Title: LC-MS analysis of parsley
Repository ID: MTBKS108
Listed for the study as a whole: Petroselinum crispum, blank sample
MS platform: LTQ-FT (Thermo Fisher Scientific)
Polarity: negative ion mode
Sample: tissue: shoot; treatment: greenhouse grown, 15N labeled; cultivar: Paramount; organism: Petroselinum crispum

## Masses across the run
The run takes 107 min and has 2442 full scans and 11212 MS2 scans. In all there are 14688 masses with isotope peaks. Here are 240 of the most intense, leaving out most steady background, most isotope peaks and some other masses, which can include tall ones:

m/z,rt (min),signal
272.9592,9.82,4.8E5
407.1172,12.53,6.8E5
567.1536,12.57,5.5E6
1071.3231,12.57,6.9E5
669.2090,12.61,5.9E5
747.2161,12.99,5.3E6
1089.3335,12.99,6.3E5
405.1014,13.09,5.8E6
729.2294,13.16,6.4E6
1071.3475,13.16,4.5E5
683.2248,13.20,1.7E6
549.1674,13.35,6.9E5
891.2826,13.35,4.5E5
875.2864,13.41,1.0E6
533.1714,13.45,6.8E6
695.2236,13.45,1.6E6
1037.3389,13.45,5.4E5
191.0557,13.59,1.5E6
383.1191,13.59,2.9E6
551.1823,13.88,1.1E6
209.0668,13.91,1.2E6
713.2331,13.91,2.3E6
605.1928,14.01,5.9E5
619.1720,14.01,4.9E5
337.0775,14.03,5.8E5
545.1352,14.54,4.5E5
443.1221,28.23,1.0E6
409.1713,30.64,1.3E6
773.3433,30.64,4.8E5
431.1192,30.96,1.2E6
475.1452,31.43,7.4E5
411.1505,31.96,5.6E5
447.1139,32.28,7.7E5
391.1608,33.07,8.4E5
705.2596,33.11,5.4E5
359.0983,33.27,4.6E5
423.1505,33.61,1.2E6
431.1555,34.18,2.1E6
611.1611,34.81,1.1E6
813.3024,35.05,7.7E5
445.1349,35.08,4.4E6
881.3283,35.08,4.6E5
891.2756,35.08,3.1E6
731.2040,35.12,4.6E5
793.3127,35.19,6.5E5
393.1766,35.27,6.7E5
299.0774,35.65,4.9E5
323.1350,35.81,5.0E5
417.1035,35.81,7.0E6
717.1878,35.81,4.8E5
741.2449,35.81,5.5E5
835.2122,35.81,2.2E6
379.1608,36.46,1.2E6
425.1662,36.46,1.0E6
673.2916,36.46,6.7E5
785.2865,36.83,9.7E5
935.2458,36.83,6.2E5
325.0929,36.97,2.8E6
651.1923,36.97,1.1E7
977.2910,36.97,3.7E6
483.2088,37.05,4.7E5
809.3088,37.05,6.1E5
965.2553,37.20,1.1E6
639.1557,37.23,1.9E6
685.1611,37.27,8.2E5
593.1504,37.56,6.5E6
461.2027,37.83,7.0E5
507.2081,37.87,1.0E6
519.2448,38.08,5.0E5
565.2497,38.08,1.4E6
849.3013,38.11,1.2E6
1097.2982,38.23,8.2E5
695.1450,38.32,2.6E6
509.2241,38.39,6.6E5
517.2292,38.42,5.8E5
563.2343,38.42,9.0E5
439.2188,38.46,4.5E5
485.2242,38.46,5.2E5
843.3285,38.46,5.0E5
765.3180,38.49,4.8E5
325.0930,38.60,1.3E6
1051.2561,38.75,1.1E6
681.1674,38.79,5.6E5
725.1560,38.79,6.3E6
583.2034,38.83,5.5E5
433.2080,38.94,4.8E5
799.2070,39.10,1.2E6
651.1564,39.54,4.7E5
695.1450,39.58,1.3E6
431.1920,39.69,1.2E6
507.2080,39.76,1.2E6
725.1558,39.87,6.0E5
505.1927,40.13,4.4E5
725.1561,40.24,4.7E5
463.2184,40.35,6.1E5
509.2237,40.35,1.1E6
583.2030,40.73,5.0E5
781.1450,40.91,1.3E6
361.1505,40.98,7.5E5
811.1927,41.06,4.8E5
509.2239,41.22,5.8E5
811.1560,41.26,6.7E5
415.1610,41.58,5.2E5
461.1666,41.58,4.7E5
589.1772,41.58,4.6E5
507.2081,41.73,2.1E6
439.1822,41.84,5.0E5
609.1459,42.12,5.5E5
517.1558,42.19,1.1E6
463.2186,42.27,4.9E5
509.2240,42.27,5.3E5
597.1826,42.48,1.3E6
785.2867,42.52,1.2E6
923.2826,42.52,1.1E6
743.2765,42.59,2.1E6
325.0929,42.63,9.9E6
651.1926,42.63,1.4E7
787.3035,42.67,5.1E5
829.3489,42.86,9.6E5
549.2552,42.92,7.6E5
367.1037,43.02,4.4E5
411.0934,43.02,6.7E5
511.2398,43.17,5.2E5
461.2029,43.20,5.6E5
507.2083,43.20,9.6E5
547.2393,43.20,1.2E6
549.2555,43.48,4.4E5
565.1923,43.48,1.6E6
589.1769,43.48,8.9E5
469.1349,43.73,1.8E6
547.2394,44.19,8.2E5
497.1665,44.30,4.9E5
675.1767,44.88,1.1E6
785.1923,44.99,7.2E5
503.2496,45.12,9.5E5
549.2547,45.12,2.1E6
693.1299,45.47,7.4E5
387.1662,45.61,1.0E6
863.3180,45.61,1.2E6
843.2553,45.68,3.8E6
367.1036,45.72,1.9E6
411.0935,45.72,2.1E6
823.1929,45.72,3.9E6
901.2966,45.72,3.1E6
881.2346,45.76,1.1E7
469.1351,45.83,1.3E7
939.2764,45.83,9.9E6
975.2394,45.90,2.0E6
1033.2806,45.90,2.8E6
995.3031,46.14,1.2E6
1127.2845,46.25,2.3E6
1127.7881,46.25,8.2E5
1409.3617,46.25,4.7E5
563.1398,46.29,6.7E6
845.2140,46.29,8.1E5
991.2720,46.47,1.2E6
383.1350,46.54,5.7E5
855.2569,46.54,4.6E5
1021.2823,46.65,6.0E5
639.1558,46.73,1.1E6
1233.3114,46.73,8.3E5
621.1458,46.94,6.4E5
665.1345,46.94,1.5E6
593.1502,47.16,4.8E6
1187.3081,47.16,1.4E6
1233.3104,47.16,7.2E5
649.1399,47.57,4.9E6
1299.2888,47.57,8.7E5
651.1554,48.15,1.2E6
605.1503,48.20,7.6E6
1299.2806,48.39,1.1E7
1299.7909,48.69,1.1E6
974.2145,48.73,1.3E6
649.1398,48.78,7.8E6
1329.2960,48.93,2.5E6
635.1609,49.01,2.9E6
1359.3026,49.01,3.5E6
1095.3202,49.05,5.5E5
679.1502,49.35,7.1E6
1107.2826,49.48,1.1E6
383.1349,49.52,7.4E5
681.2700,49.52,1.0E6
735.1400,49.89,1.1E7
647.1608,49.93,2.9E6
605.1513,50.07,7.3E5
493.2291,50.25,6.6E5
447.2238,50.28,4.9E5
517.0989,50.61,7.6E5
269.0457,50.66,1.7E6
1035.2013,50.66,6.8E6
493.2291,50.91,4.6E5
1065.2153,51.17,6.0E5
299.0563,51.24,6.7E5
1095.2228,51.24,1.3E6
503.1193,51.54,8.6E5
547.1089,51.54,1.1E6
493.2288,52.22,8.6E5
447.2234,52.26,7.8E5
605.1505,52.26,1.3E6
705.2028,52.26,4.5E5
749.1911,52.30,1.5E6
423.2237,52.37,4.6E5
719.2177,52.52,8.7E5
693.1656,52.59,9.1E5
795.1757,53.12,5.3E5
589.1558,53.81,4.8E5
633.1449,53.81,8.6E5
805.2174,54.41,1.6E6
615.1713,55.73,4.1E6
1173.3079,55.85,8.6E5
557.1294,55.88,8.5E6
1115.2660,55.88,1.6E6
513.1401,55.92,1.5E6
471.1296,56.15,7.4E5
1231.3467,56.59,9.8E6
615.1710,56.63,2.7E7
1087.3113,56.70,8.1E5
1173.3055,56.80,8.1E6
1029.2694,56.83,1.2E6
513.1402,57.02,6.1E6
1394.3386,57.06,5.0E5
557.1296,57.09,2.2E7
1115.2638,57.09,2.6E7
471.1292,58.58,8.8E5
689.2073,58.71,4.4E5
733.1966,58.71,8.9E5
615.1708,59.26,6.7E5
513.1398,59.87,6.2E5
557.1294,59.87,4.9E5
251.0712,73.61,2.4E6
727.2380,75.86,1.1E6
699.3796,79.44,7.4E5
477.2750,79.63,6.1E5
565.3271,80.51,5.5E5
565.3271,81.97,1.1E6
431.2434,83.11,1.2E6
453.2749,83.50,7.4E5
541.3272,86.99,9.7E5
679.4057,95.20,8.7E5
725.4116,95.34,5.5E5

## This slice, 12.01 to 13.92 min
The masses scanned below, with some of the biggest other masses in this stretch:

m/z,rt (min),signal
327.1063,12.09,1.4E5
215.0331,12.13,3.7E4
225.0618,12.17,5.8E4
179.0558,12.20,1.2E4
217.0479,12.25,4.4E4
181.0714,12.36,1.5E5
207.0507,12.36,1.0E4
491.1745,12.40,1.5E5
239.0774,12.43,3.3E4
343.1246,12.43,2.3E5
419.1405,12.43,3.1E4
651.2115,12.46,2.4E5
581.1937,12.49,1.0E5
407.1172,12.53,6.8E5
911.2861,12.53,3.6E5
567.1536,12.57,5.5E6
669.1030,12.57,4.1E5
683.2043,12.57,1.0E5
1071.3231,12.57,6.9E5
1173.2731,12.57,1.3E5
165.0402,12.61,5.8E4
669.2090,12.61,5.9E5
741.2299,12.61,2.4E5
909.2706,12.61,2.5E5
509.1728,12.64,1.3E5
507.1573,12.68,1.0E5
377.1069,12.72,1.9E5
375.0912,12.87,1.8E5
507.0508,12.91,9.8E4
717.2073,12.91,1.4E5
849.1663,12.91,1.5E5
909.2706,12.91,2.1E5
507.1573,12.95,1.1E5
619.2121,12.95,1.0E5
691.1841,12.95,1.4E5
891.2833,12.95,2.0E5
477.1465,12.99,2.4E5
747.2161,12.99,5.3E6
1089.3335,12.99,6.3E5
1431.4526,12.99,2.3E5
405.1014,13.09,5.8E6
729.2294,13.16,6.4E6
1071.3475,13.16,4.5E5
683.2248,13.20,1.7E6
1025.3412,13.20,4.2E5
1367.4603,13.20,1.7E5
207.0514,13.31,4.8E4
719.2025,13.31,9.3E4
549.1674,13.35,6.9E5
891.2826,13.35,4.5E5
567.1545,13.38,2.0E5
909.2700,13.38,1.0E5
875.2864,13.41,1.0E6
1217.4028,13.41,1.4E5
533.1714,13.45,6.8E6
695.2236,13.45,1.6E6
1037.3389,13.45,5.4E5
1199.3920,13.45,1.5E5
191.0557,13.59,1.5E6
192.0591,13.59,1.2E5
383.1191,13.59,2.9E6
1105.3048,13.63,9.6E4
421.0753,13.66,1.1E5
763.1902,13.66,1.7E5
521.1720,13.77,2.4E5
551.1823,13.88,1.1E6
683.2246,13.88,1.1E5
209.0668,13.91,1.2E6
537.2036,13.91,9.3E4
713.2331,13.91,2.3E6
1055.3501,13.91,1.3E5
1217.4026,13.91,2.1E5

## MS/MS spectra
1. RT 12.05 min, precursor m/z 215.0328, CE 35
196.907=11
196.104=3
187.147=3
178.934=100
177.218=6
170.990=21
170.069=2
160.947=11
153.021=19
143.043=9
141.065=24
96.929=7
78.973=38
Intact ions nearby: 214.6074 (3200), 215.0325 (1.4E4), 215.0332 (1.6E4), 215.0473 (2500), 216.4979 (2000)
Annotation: Tentative composition C5H12O7P-. This scan alone may not settle the call. Much of the strong signal is not assigned to this ion. The spectrum may be mixed.

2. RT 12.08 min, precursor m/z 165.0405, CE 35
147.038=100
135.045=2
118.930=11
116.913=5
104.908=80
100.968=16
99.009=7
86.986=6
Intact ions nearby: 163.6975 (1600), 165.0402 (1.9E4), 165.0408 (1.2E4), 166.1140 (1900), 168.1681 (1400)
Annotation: Tentative composition C5H9O6-. Much of the strong signal is not assigned to this ion.

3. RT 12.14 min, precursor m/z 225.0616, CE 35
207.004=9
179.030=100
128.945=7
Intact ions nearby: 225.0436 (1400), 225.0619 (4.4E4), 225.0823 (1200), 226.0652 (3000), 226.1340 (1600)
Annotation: Tentative composition C7H13O8-. This scan alone may not settle the call. Much of the strong signal is not assigned to this ion.

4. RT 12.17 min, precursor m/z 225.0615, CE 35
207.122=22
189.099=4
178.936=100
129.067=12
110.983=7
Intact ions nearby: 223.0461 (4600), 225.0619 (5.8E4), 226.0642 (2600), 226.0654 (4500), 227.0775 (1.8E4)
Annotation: Tentative composition C7H13O8-. Much of the strong signal is not assigned to this ion.

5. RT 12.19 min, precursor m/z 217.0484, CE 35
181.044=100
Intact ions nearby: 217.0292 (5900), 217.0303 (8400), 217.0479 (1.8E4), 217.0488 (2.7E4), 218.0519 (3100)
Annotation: Tentative composition C6H14ClO6-. This ion alone may not settle the call. Much of the strong signal is not assigned to this ion. The spectrum may be mixed.

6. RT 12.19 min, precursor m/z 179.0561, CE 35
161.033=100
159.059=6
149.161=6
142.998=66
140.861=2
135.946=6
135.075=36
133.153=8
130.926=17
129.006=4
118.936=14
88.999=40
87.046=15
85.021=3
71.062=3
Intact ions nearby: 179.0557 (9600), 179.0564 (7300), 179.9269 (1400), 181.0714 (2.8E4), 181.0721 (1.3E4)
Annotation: Elutes with scan 3, and the two masses fit one molecule, C6H12O6, as [M+HCOO]- there and [M-H]- here. The ion is then C6H11O6-.

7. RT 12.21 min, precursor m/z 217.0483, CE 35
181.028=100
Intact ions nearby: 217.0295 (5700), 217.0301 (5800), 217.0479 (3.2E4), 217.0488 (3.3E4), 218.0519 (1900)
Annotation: Tentative composition C6H14ClO6-. This ion alone may not settle the call. The spectrum may be mixed.

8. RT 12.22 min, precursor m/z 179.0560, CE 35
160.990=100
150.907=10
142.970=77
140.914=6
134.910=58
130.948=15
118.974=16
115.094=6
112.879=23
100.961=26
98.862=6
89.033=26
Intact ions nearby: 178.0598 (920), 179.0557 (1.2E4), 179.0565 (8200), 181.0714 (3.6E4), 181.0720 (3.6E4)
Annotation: Elutes with scan 3, and together they fit one molecule, C6H12O6, as [M+HCOO]- there and [M-H]- here. That would make the ion C6H11O6-.

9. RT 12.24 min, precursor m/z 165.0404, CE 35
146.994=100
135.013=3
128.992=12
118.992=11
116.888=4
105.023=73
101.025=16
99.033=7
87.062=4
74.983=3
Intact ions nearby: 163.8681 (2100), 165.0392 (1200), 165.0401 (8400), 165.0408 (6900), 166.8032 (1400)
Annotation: Tentative composition C5H9O6-. Much of the strong signal is not assigned to this ion.

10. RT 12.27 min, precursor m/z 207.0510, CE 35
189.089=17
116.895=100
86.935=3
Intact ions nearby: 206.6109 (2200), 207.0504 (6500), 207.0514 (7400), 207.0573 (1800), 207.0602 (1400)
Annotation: Tentative composition C7H11O7-. This ion alone may not settle the call. Much of the strong signal is not assigned to this ion. The spectrum may be mixed.

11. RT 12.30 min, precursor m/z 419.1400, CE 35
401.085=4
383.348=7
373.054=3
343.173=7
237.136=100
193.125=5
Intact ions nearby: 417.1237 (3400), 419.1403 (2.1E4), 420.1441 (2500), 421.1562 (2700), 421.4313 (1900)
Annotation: Formula candidates: C19H23N4O5S- 0.15. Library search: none.

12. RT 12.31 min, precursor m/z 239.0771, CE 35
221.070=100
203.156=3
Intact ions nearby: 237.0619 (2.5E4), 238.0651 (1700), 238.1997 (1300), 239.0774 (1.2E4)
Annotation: Tentative composition C8H15O8-.

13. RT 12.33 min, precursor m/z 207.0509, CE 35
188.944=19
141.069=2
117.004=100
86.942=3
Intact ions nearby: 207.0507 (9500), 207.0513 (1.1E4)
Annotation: Tentative composition C7H11O7-. This ion alone may not settle the call.

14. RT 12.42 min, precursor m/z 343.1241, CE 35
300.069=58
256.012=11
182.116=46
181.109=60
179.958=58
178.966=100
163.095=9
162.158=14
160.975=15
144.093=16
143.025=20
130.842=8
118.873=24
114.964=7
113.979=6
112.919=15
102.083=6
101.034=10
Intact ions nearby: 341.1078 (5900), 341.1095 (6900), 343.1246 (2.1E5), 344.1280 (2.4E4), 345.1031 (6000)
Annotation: Tentative composition C12H23O11-. This scan alone may not settle the call. Much of the strong signal is not assigned to this ion.

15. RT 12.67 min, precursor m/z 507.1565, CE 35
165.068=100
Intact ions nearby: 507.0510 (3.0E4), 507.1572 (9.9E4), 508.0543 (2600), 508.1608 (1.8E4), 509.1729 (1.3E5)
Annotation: Formula candidates: C28H25F2N2O3S- 0.43; C21H33O10P2- 0.38. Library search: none.

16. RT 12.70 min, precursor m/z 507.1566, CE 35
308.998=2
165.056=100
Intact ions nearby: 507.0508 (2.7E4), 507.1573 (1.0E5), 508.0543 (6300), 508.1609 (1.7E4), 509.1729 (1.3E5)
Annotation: [M-H]- of C23H24N8O4S; a weak lead is COc1ccc(-c2nc(N3CCOCC3)c3sc(CN(C)c4ncc(C(=O)NO)cn4)cc3n2)cn1 or something close to it. (p = 0.54).
Ranked candidates for C23H24N8O4S [M-H]-:
- COc1ccc(-c2nc(N3CCOCC3)c3sc(CN(C)c4ncc(C(=O)NO)cn4)cc3n2)cn1, p=49%
- other, p=51%

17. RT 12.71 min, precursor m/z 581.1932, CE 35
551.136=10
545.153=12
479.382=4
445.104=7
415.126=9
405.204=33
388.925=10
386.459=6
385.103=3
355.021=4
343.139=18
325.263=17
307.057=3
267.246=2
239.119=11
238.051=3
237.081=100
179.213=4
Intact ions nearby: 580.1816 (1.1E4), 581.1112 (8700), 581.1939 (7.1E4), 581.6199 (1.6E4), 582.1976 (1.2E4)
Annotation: Formula candidates: C22H37N4O10S2- 0.33. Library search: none.

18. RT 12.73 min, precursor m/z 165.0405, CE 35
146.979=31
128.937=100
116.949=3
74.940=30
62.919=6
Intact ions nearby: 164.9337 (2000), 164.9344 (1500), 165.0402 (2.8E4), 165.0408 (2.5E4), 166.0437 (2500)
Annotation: Tentative composition C5H9O6-. Much of the strong signal is not assigned to this ion. The spectrum may be mixed.

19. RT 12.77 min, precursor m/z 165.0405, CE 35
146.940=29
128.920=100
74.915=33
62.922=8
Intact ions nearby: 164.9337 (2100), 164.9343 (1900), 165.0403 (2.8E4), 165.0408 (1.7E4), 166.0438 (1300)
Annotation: Tentative composition C5H9O6-. Much of the strong signal is not assigned to this ion.

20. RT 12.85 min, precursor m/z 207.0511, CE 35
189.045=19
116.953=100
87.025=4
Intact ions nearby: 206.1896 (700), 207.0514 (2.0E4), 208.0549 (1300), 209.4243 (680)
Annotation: Tentative composition C7H11O7-. This scan alone may not settle the call. Much of the strong signal is not assigned to this ion.

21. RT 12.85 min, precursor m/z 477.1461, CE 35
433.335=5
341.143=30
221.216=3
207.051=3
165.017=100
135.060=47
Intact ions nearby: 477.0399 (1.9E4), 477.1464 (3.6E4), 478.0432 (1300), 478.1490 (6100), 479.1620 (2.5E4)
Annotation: Formula candidates: C24H24F3N2O3S- 0.58. If right, neutral C24H25F3N2O3S, [M-H]-. If C24H24F3N2O3S-: fragments: 165.017 C6H4F3O2-, 135.060 C4H11N2OS-. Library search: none.

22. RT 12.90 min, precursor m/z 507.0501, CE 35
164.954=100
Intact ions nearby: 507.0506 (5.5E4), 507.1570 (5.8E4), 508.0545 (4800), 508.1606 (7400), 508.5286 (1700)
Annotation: Likely inorganic or metal-containing ion. (p = 0.65) The spectrum may be mixed.

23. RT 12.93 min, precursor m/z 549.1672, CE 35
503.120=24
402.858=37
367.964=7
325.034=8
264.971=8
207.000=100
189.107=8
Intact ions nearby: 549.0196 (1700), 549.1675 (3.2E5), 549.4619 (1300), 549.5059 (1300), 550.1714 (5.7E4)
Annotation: Tentative composition C19H33O18-. This scan alone may not settle the call. (p = 0.70)

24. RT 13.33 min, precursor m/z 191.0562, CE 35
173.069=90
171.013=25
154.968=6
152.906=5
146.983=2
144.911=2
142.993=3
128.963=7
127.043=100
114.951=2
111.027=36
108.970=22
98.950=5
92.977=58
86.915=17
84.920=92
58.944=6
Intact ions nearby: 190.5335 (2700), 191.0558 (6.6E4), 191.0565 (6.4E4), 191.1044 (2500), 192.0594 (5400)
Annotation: Tentative composition C7H11O6-. Much of the strong signal is not assigned to this ion. The spectrum may be mixed.

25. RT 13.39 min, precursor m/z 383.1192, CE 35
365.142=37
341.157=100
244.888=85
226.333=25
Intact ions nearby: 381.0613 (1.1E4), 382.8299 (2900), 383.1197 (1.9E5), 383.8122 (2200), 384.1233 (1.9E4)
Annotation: Tentative composition C14H23O12-. This ion alone may not settle the call. Much of the strong signal is not assigned to this ion.

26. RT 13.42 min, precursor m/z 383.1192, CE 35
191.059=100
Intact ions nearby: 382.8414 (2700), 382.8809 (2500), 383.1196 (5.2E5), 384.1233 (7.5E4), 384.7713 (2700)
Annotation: Tentative composition C14H23O12-. This ion alone may not settle the call. Much of the strong signal is not assigned to this ion.

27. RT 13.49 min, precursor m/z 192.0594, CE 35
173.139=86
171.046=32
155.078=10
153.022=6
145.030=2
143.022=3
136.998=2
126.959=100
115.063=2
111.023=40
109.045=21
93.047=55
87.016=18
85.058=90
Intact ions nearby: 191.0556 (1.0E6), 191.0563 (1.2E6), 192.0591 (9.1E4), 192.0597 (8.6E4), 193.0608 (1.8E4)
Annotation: Tentative composition C7H11O6-. The selected precursor is its M+1 isotope peak. The spectrum may be mixed.

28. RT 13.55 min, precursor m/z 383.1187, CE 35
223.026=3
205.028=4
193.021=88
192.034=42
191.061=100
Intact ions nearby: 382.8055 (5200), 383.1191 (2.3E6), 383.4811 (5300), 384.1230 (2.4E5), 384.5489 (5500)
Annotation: Tentative composition C14H23O12-. This ion alone may not settle the call. Much of the strong signal is not assigned to this ion.

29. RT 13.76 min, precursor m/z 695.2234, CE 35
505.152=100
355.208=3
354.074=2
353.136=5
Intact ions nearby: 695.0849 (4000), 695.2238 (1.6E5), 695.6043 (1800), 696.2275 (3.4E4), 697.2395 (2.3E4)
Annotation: Formula candidates: C38H35N2O11- 0.09. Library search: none.

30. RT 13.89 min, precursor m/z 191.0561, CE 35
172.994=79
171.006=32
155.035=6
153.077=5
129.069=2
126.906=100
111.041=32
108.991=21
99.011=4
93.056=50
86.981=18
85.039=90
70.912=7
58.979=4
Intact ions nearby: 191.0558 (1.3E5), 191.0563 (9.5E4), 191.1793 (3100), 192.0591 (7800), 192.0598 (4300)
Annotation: Tentative composition C7H11O6-. Much of the strong signal is not assigned to this ion.

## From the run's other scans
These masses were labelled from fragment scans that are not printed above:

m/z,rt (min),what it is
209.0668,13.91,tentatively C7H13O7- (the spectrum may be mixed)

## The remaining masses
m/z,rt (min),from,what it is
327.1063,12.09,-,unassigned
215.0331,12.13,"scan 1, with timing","tentatively C5H12O7P- (the spectrum may be mixed), though it may just be [M+Cl]- of the molecule that gives 225.0618 (tentatively C6H12O6)"
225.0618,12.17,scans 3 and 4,"tentatively C7H13O8- (the spectrum may be mixed), which with 179.0558 fits [M+HCOO]- of C6H12O6"
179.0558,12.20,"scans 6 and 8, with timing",probably [M-H]- of the molecule that gives 225.0618 (tentatively C6H12O6)
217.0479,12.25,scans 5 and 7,tentatively C6H14ClO6- (the spectrum may be mixed)
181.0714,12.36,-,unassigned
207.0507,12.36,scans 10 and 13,tentatively C7H11O7- (the spectrum may be mixed)
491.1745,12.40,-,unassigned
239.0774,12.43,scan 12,tentatively C8H15O8-
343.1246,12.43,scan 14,tentatively C12H23O11- (the spectrum may be mixed)
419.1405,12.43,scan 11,unassigned
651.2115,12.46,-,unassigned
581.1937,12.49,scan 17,unassigned
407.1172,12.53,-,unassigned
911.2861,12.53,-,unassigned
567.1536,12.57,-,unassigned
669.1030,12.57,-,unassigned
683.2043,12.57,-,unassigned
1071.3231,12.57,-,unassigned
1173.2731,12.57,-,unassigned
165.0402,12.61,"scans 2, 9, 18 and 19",tentatively C5H9O6- (the spectrum may be mixed)
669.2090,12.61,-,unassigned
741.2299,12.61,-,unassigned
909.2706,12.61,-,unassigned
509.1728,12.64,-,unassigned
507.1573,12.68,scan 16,"tentatively COc1ccc(-c2nc(N3CCOCC3)c3sc(CN(C)c4ncc(C(=O)NO)cn4)cc3n2)cn1 or an isomer, C23H24N8O4S [M-H]-"
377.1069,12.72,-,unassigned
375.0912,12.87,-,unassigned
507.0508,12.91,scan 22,probably an inorganic or metal-containing ion
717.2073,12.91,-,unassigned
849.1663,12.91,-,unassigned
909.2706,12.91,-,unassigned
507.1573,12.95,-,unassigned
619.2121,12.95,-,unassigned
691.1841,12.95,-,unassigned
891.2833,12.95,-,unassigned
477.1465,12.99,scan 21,unassigned
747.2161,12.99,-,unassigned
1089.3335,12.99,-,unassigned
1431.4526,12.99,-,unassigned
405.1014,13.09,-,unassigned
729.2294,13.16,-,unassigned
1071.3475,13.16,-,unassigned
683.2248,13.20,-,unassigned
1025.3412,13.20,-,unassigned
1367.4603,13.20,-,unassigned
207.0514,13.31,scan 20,tentatively C7H11O7- (the spectrum may be mixed)
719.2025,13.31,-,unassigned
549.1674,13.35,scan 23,tentatively C19H33O18-
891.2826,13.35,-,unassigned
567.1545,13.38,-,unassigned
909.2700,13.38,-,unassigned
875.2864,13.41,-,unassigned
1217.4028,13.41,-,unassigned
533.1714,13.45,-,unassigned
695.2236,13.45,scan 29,unassigned
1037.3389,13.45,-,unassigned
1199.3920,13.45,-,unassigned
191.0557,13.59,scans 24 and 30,tentatively C7H11O6- (the spectrum may be mixed)
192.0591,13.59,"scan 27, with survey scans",probably an isotope peak of 191.0557
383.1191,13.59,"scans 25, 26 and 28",tentatively C14H23O12- (the spectrum may be mixed)
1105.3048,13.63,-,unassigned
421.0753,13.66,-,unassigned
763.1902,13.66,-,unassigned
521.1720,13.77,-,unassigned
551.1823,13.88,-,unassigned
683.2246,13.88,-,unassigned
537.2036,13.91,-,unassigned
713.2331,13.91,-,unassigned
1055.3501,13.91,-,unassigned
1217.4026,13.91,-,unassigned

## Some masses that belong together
- At 12.17 min, 2 masses probably come from one molecule, C6H12O6: 225.0618 [M+HCOO]- and 179.0558 [M-H]-.